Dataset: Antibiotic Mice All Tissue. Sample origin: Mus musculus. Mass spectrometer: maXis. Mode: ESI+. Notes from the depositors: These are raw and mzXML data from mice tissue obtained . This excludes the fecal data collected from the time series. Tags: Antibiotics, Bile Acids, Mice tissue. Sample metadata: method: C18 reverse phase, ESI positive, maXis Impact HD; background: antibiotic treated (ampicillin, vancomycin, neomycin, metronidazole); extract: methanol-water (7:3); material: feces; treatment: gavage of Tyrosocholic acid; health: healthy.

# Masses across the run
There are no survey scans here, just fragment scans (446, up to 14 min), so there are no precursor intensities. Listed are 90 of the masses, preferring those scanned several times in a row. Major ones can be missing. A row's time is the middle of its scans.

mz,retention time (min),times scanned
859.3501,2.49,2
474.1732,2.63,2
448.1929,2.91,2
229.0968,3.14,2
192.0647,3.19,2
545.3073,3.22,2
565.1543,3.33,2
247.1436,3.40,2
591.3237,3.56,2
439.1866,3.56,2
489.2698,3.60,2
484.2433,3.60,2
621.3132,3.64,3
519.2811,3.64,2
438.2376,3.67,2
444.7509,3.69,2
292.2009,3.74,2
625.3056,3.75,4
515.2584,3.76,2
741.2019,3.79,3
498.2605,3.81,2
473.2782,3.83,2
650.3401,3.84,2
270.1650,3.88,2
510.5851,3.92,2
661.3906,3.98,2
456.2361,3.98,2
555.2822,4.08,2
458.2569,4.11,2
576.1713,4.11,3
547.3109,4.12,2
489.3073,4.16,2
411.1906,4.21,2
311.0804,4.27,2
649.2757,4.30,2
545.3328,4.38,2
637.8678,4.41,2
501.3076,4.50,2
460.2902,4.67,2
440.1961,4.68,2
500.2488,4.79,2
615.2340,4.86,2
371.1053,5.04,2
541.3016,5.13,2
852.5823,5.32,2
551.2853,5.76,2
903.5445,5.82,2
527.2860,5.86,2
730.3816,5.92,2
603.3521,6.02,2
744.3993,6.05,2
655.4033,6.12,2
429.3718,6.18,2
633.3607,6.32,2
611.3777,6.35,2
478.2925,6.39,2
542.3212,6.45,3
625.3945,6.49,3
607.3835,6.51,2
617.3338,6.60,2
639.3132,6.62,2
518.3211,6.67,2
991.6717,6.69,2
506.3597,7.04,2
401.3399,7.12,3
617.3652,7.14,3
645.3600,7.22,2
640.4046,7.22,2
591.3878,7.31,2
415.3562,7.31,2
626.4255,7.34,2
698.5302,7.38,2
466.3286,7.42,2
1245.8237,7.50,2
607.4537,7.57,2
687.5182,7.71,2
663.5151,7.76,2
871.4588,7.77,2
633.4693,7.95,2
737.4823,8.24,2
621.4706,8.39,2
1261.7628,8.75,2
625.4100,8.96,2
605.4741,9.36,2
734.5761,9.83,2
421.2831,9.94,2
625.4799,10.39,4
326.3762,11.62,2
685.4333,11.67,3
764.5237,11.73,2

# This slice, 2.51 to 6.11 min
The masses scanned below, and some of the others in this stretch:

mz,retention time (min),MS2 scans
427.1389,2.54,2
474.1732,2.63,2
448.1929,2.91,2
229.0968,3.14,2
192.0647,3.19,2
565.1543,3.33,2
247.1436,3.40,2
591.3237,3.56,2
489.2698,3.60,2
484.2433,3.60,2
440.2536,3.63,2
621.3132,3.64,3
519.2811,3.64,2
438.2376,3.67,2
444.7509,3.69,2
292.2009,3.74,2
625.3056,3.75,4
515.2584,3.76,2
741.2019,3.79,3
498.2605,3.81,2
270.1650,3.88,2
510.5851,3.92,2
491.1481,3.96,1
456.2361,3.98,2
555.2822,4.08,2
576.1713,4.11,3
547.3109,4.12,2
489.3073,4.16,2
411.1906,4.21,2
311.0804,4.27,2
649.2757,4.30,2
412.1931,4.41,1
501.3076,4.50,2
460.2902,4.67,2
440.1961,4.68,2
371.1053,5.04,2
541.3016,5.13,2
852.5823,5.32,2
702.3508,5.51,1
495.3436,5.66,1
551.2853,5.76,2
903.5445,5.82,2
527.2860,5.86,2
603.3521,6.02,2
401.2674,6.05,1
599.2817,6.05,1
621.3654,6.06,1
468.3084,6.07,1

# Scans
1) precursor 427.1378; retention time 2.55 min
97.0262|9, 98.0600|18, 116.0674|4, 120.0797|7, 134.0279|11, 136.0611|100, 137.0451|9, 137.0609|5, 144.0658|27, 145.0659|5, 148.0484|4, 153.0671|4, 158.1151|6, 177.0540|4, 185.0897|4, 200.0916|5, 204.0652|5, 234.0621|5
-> C16H23N6O6S+; most likely C16H22N6O6S as [M+H]+. No structure assigned. Likely class: 5'-deoxyribonucleosides. This scan alone may not settle the call.
Candidates for C16H22N6O6S [M+H]+, with the chance of each:
CC(=O)NC(CCSCC1OC(n2cnc3c(N)ncnc32)C(O)C1O)C(=O)O (in silico): 0.17
other: 0.83
Annotated peaks:
98.0600 = C5H8NO+
120.0797 = C8H10N+
144.0658 = C6H10NO3+
204.0652 = C11H10NO3+
234.0621 = C9H8N5O3+

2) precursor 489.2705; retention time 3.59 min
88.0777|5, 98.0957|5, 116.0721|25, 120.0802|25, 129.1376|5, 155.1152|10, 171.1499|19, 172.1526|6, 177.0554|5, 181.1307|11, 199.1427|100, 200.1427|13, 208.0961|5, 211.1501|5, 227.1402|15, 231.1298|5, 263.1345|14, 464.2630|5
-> Tentative composition C25H37N4O6+.
Annotated peaks:
98.0957 = C6H12N+
120.0802 = C8H10N+
129.1376 = C7H17N2+
171.1499 = C9H19N2O+
177.0554 = C10H9O3+
199.1427 = C10H19N2O2+
200.1427 = C14H18N+
208.0961 = C11H14NO3+
227.1402 = C14H17N3+•
263.1345 = C9H19N4O5+

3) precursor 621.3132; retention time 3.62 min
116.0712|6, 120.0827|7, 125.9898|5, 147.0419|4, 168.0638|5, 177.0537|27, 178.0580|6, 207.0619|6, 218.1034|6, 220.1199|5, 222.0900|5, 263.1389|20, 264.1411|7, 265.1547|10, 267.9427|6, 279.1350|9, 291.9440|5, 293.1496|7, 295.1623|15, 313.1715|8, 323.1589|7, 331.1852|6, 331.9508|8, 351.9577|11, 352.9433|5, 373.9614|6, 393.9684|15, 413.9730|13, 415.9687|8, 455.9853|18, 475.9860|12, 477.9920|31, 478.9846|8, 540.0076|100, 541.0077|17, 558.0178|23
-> Tentative composition C30H45N4O10+. This ion alone may not settle the call. Some main peaks are unassigned, so the spectrum may be mixed.

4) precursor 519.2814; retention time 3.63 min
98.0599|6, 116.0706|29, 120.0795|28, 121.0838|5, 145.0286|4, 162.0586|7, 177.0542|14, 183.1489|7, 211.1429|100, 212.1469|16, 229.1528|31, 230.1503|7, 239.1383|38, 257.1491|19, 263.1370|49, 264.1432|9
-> C26H39N4O7+; most likely C26H38N4O7 as [M+H]+. No structure assigned. Likely class: Carboxylic acids and derivatives.
Annotated peaks:
98.0599 = C5H8NO+
116.0706 = C5H10NO2+
120.0795 = C8H10N+
145.0286 = C9H5O2+
177.0542 = C10H9O3+
183.1489 = C10H19N2O+
211.1429 = C11H19N2O2+
229.1528 = C11H21N2O3+
230.1503 = C10H20N3O3+
239.1383 = C12H19N2O3+
257.1491 = C12H21N2O4+
263.1370 = C14H19N2O3+

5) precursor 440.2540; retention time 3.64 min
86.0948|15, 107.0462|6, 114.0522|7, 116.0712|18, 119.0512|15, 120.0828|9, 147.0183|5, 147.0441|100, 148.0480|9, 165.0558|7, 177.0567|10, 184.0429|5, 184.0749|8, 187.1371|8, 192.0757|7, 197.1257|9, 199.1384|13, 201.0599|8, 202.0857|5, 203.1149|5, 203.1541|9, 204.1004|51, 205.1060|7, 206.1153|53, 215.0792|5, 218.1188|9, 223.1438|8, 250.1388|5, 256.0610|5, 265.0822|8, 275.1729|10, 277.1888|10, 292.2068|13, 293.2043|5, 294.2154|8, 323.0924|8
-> Tentative composition C25H34N3O4+.
Candidates for C25H33N3O4 [M+H]+, with the chance of each:
O=C(C=Cc1ccc(O)cc1)NCCCNCCCCNC(=O)CCc1ccc(O)cc1 (in silico): 0.16
other: 0.84
Annotated peaks:
116.0712 = C5H10NO2+
147.0441 = C9H7O2+
177.0567 = C13H7N+•
184.0749 = C12H10NO+
192.0757 = C9H10N3O2+
202.0857 = C12H12NO2+
203.1541 = C13H19N2+
204.1004 = C12H14NO2+
206.1153 = C12H16NO2+
215.0792 = C12H11N2O2+
223.1438 = C12H19N2O2+
256.0610 = C14H10NO4+
275.1729 = C16H23N2O2+
277.1888 = C16H25N2O2+
292.2068 = C21H26N+
294.2154 = C16H28N3O2+

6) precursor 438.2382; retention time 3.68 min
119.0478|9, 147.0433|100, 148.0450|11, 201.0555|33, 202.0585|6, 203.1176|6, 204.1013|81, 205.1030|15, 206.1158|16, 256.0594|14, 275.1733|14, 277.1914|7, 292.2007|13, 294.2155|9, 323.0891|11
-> Tentatively Dicoumaroyl Spermidine, O=C(C=Cc1ccc(O)cc1)NCCCCNCCCNC(=O)C=Cc1ccc(O)cc1 or a related isomer (C25H31N3O4, [M+H]+).
Candidates for C25H31N3O4 [M+H]+, with the chance of each:
Dicoumaroyl Spermidine, O=C(C=Cc1ccc(O)cc1)NCCCCNCCCNC(=O)C=Cc1ccc(O)cc1: 0.26
O=C1CC(c2ccc(O)cc2)NCCCN(C(=O)C=Cc2ccc(O)cc2)CCCCN1: 0.11
O=C1CC(c2ccc(O)cc2)NCCCCN(C(=O)C=Cc2ccc(O)cc2)CCCN1 (in silico): 0.03
other: 0.60
Annotated peaks:
119.0478 = C8H7O+
147.0433 = C9H7O2+
201.0555 = C12H9O3+
203.1176 = C12H15N2O+
204.1013 = C12H14NO2+
206.1158 = C12H16NO2+
256.0594 = C14H10NO4+
275.1733 = C16H23N2O2+
277.1914 = C16H25N2O2+
292.2007 = C16H26N3O2+

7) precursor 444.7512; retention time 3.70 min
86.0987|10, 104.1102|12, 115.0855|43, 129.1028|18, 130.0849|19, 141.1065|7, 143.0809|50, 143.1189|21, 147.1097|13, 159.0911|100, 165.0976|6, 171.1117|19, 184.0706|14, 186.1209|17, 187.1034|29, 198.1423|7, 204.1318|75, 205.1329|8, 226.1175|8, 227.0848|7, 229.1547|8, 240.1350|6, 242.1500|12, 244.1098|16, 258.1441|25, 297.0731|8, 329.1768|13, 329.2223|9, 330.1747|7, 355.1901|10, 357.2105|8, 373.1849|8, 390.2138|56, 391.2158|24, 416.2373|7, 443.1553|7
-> Fragments with one fitting formula: 159.0911 C10H11N2+, 129.1028 C6H13N2O+, 115.0855 C5H11N2O+.

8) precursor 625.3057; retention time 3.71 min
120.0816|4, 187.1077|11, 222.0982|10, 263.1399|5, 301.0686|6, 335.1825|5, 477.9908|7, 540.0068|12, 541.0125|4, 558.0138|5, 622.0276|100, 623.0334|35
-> C29H45N4O11+; most likely C29H44N4O11 as [M+H]+. No structure assigned. Some main peaks are unassigned, so the spectrum may be mixed.

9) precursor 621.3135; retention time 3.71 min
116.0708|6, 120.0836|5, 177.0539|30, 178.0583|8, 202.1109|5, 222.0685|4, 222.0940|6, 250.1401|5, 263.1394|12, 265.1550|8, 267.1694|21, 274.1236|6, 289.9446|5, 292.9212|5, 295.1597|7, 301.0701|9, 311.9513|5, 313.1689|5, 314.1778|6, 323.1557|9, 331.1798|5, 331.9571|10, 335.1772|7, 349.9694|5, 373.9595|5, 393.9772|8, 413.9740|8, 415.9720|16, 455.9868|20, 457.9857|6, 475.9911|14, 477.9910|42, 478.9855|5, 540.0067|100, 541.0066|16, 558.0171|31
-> Tentative composition C30H45N4O10+. This ion alone may not settle the call. Some main peaks are unassigned, so the spectrum may be mixed.

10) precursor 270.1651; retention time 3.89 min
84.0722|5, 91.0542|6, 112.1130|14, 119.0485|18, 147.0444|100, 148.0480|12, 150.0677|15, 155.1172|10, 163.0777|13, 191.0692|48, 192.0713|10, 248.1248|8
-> Fragments with one fitting formula: 112.1130 C7H14N+, 91.0542 C7H7+.

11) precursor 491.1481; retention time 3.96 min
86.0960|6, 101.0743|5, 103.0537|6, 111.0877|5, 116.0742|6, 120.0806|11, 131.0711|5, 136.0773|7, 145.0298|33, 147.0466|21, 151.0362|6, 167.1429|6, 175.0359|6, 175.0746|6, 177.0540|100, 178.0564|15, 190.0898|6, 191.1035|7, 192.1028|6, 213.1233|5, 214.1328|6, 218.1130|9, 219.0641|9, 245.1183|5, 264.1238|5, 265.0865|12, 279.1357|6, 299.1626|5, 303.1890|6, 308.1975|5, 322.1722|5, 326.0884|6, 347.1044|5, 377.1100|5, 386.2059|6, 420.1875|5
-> Fragments with one fitting formula: 120.0806 C8H10N+, 103.0537 C8H7+, 86.0960 C5H12N+.

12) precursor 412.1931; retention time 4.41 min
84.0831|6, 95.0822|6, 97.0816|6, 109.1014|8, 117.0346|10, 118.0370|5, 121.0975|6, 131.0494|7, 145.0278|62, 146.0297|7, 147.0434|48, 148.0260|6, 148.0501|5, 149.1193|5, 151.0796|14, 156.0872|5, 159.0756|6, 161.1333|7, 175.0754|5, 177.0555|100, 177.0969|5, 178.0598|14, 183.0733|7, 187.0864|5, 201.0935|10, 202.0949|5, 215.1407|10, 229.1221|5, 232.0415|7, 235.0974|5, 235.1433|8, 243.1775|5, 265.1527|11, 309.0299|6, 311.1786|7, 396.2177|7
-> Fragments with one fitting formula: 159.0756 C6H11N2O3+, 109.1014 C8H13+.

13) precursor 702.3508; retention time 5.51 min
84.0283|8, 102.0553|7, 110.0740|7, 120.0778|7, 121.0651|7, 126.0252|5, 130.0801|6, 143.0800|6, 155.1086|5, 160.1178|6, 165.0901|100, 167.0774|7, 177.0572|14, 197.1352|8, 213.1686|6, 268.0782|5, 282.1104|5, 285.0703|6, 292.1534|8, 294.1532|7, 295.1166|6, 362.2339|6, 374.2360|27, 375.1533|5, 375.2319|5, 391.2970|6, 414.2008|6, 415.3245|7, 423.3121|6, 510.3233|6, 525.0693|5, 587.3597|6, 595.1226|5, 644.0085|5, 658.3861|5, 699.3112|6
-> Fragments with one fitting formula: 121.0651 C8H9O+, 102.0553 C4H8NO2+.

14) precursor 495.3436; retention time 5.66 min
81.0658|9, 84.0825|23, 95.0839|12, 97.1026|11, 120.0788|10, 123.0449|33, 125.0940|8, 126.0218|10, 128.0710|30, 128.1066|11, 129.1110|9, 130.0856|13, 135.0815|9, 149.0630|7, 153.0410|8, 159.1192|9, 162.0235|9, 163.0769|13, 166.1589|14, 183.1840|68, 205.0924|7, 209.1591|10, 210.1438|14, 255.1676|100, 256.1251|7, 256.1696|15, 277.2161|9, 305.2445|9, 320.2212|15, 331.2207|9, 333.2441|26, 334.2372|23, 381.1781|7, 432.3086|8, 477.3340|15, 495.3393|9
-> Neutral losses: H2O to 477.3340. Fragments with one fitting formula: 166.1589 C11H20N+, 128.0710 C6H10NO2+, 123.0449 C7H7O2+.

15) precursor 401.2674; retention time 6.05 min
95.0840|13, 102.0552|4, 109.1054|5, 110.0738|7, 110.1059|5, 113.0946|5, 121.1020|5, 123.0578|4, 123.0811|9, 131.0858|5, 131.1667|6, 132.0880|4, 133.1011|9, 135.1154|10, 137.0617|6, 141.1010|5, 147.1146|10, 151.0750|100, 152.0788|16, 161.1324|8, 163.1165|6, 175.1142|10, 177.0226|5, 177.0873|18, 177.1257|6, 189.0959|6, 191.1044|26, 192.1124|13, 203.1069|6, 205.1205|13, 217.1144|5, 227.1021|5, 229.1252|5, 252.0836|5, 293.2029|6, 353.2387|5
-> C25H37O4+; most likely C25H36O4 as [M+H]+. No structure assigned.
Candidates for C25H36O4 [M+H]+, with the chance of each:
11'-carboxy-gamma-tocotrienol, CC(=CCCC1(C)CCc2cc(O)c(C)c(C)c2O1)CCC=C(C)CCC(=O)O: 0.30
CCOC(=O)C(=CCCC(C)=CCc1cc(OC)ccc1OC)CCC=C(C)C: 0.07
other: 0.63
Annotated peaks:
113.0946 = C7H13O+
121.1020 = C9H13+
123.0811 = C8H11O+
131.0858 = C10H11+
133.1011 = C10H13+
135.1154 = C10H15+
151.0750 = C9H11O2+
161.1324 = C12H17+
177.1257 = C12H17O+
192.1124 = C12H16O2+•
203.1069 = C13H15O2+
205.1205 = C13H17O2+

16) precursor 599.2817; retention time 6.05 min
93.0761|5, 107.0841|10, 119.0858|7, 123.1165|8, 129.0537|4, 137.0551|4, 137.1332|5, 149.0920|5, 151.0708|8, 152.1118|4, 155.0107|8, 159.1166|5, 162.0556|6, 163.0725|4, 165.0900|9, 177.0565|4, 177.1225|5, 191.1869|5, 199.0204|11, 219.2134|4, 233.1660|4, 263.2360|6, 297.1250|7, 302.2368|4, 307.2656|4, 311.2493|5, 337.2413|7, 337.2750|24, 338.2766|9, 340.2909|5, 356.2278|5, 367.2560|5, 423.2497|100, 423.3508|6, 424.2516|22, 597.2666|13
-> Tentative composition C31H44NaO10+.
Annotated peaks:
107.0841 = C8H11+
119.0858 = C9H11+
123.1165 = C9H15+
129.0537 = C6H9O3+
137.1332 = C10H17+
149.0920 = C8H14NaO+
159.1166 = C12H15+
163.0725 = C8H12NaO2+
165.0900 = C10H13O2+
199.0204 = C6H8NaO6+
263.2360 = C18H31O+
337.2750 = C21H37O3+
423.2497 = C25H36NaO4+

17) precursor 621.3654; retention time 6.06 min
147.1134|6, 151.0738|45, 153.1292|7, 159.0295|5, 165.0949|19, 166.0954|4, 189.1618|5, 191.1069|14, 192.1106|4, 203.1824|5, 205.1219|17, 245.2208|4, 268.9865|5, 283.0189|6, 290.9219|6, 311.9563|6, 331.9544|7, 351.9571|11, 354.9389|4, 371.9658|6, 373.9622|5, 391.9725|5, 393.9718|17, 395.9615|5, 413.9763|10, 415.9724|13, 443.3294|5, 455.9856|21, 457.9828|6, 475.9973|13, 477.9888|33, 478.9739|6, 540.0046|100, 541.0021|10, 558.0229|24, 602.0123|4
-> Tentative composition C34H53O10+. Some main peaks are unassigned, so the spectrum may be mixed.

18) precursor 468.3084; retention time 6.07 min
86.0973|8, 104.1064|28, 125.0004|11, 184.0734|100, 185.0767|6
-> Lipid: LPC 14:0 (C22H46NO7P, [M+H]+).
Annotated peaks:
86.0973 = C5H12N+
104.1064 = C5H14NO+
125.0004 = C2H6O4P+
184.0734 = C5H15NO4P+

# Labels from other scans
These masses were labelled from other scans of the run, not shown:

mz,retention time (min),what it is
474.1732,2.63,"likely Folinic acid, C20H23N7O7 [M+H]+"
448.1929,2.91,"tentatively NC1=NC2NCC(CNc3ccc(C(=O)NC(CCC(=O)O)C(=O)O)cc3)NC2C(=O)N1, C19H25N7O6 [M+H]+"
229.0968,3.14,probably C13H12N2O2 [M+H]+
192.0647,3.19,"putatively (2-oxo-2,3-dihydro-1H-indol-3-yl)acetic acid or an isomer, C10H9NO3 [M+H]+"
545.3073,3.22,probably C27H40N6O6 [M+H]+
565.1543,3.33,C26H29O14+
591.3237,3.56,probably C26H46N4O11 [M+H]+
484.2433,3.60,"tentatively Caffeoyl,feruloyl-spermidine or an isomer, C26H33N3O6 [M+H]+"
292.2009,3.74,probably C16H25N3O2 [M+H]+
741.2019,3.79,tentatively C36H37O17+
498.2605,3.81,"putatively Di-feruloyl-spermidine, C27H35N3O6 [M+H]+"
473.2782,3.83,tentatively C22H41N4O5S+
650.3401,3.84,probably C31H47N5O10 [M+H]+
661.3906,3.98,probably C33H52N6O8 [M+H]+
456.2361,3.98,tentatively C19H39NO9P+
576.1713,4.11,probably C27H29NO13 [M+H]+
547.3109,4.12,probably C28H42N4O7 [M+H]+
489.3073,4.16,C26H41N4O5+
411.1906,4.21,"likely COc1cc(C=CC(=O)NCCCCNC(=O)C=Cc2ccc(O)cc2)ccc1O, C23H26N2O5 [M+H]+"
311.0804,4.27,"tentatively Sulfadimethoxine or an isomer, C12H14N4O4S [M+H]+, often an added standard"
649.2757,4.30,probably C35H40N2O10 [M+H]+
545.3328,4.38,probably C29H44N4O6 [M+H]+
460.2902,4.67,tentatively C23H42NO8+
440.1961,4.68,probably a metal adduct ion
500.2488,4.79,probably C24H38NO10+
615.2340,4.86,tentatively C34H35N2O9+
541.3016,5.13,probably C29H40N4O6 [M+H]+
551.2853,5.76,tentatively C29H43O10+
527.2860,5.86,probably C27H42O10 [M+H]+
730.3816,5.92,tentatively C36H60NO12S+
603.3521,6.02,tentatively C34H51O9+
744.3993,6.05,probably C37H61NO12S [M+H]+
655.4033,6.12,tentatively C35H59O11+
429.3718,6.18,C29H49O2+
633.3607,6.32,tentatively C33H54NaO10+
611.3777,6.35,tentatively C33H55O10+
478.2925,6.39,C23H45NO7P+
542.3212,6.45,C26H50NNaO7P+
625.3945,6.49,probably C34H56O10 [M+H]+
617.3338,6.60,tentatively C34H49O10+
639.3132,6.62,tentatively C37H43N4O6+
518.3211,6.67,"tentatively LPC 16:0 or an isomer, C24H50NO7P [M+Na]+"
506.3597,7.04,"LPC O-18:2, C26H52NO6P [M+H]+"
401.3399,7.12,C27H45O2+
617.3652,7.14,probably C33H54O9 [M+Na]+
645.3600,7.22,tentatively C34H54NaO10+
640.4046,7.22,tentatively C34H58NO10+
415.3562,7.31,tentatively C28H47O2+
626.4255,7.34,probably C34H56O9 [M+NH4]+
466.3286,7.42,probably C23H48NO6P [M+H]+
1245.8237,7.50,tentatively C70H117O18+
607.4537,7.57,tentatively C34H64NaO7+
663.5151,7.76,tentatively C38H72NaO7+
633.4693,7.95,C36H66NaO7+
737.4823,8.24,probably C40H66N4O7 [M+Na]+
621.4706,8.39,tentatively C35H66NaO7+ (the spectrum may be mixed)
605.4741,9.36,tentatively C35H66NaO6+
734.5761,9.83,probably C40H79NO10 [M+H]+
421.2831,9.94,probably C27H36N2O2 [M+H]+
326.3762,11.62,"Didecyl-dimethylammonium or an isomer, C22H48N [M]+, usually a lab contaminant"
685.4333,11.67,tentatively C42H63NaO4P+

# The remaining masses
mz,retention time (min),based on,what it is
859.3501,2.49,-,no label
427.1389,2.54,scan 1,probably C16H22N6O6S [M+H]+
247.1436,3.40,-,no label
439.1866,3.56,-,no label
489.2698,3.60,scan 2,tentatively C25H37N4O6+
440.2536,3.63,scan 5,tentatively C25H34N3O4+
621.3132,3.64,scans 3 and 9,tentatively C30H45N4O10+ (the spectrum may be mixed)
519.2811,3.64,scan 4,probably C26H38N4O7 [M+H]+
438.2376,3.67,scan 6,"tentatively Dicoumaroyl Spermidine or an isomer, C25H31N3O4 [M+H]+"
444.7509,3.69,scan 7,no label
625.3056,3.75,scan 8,probably C29H44N4O11 [M+H]+ (the spectrum may be mixed)
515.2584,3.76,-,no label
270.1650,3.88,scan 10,no label
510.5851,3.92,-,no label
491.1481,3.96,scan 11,no label
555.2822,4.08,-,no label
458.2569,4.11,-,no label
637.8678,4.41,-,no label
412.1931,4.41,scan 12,no label
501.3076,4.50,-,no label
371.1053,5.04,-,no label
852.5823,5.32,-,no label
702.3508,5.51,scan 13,no label
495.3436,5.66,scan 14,no label
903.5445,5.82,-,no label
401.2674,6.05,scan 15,probably C25H36O4 [M+H]+
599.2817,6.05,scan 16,tentatively C31H44NaO10+
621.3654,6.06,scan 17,tentatively C34H53O10+ (the spectrum may be mixed)
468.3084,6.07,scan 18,"LPC 14:0, C22H46NO7P [M+H]+"
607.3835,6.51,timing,probably [M+H-H2O]+ of the molecule that gives 625.3945 (C34H56O10)
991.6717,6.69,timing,probably [2M+H]+ of the molecule that gives 518.3211 (tentatively LPC 16:0 or an isomer)
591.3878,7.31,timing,probably [M+H-H2O]+ of the molecule that gives 626.4255 (C34H56O9)
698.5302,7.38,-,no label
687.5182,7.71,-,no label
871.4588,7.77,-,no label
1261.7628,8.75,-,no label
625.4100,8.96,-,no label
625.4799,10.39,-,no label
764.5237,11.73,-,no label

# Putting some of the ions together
- At 6.49 min, 2 masses probably come from one molecule, C34H56O10: 625.3945 [M+H]+ and 607.3835 [M+H-H2O]+.
- At 6.67 min, 2 masses probably come from one molecule, tentatively LPC 16:0 or an isomer (C24H50NO7P): 518.3211 [M+Na]+ and 991.6717 [2M+H]+.
- At 7.34 min, 2 masses probably come from one molecule, C34H56O9: 626.4255 [M+NH4]+ and 591.3878 [M+H-H2O]+.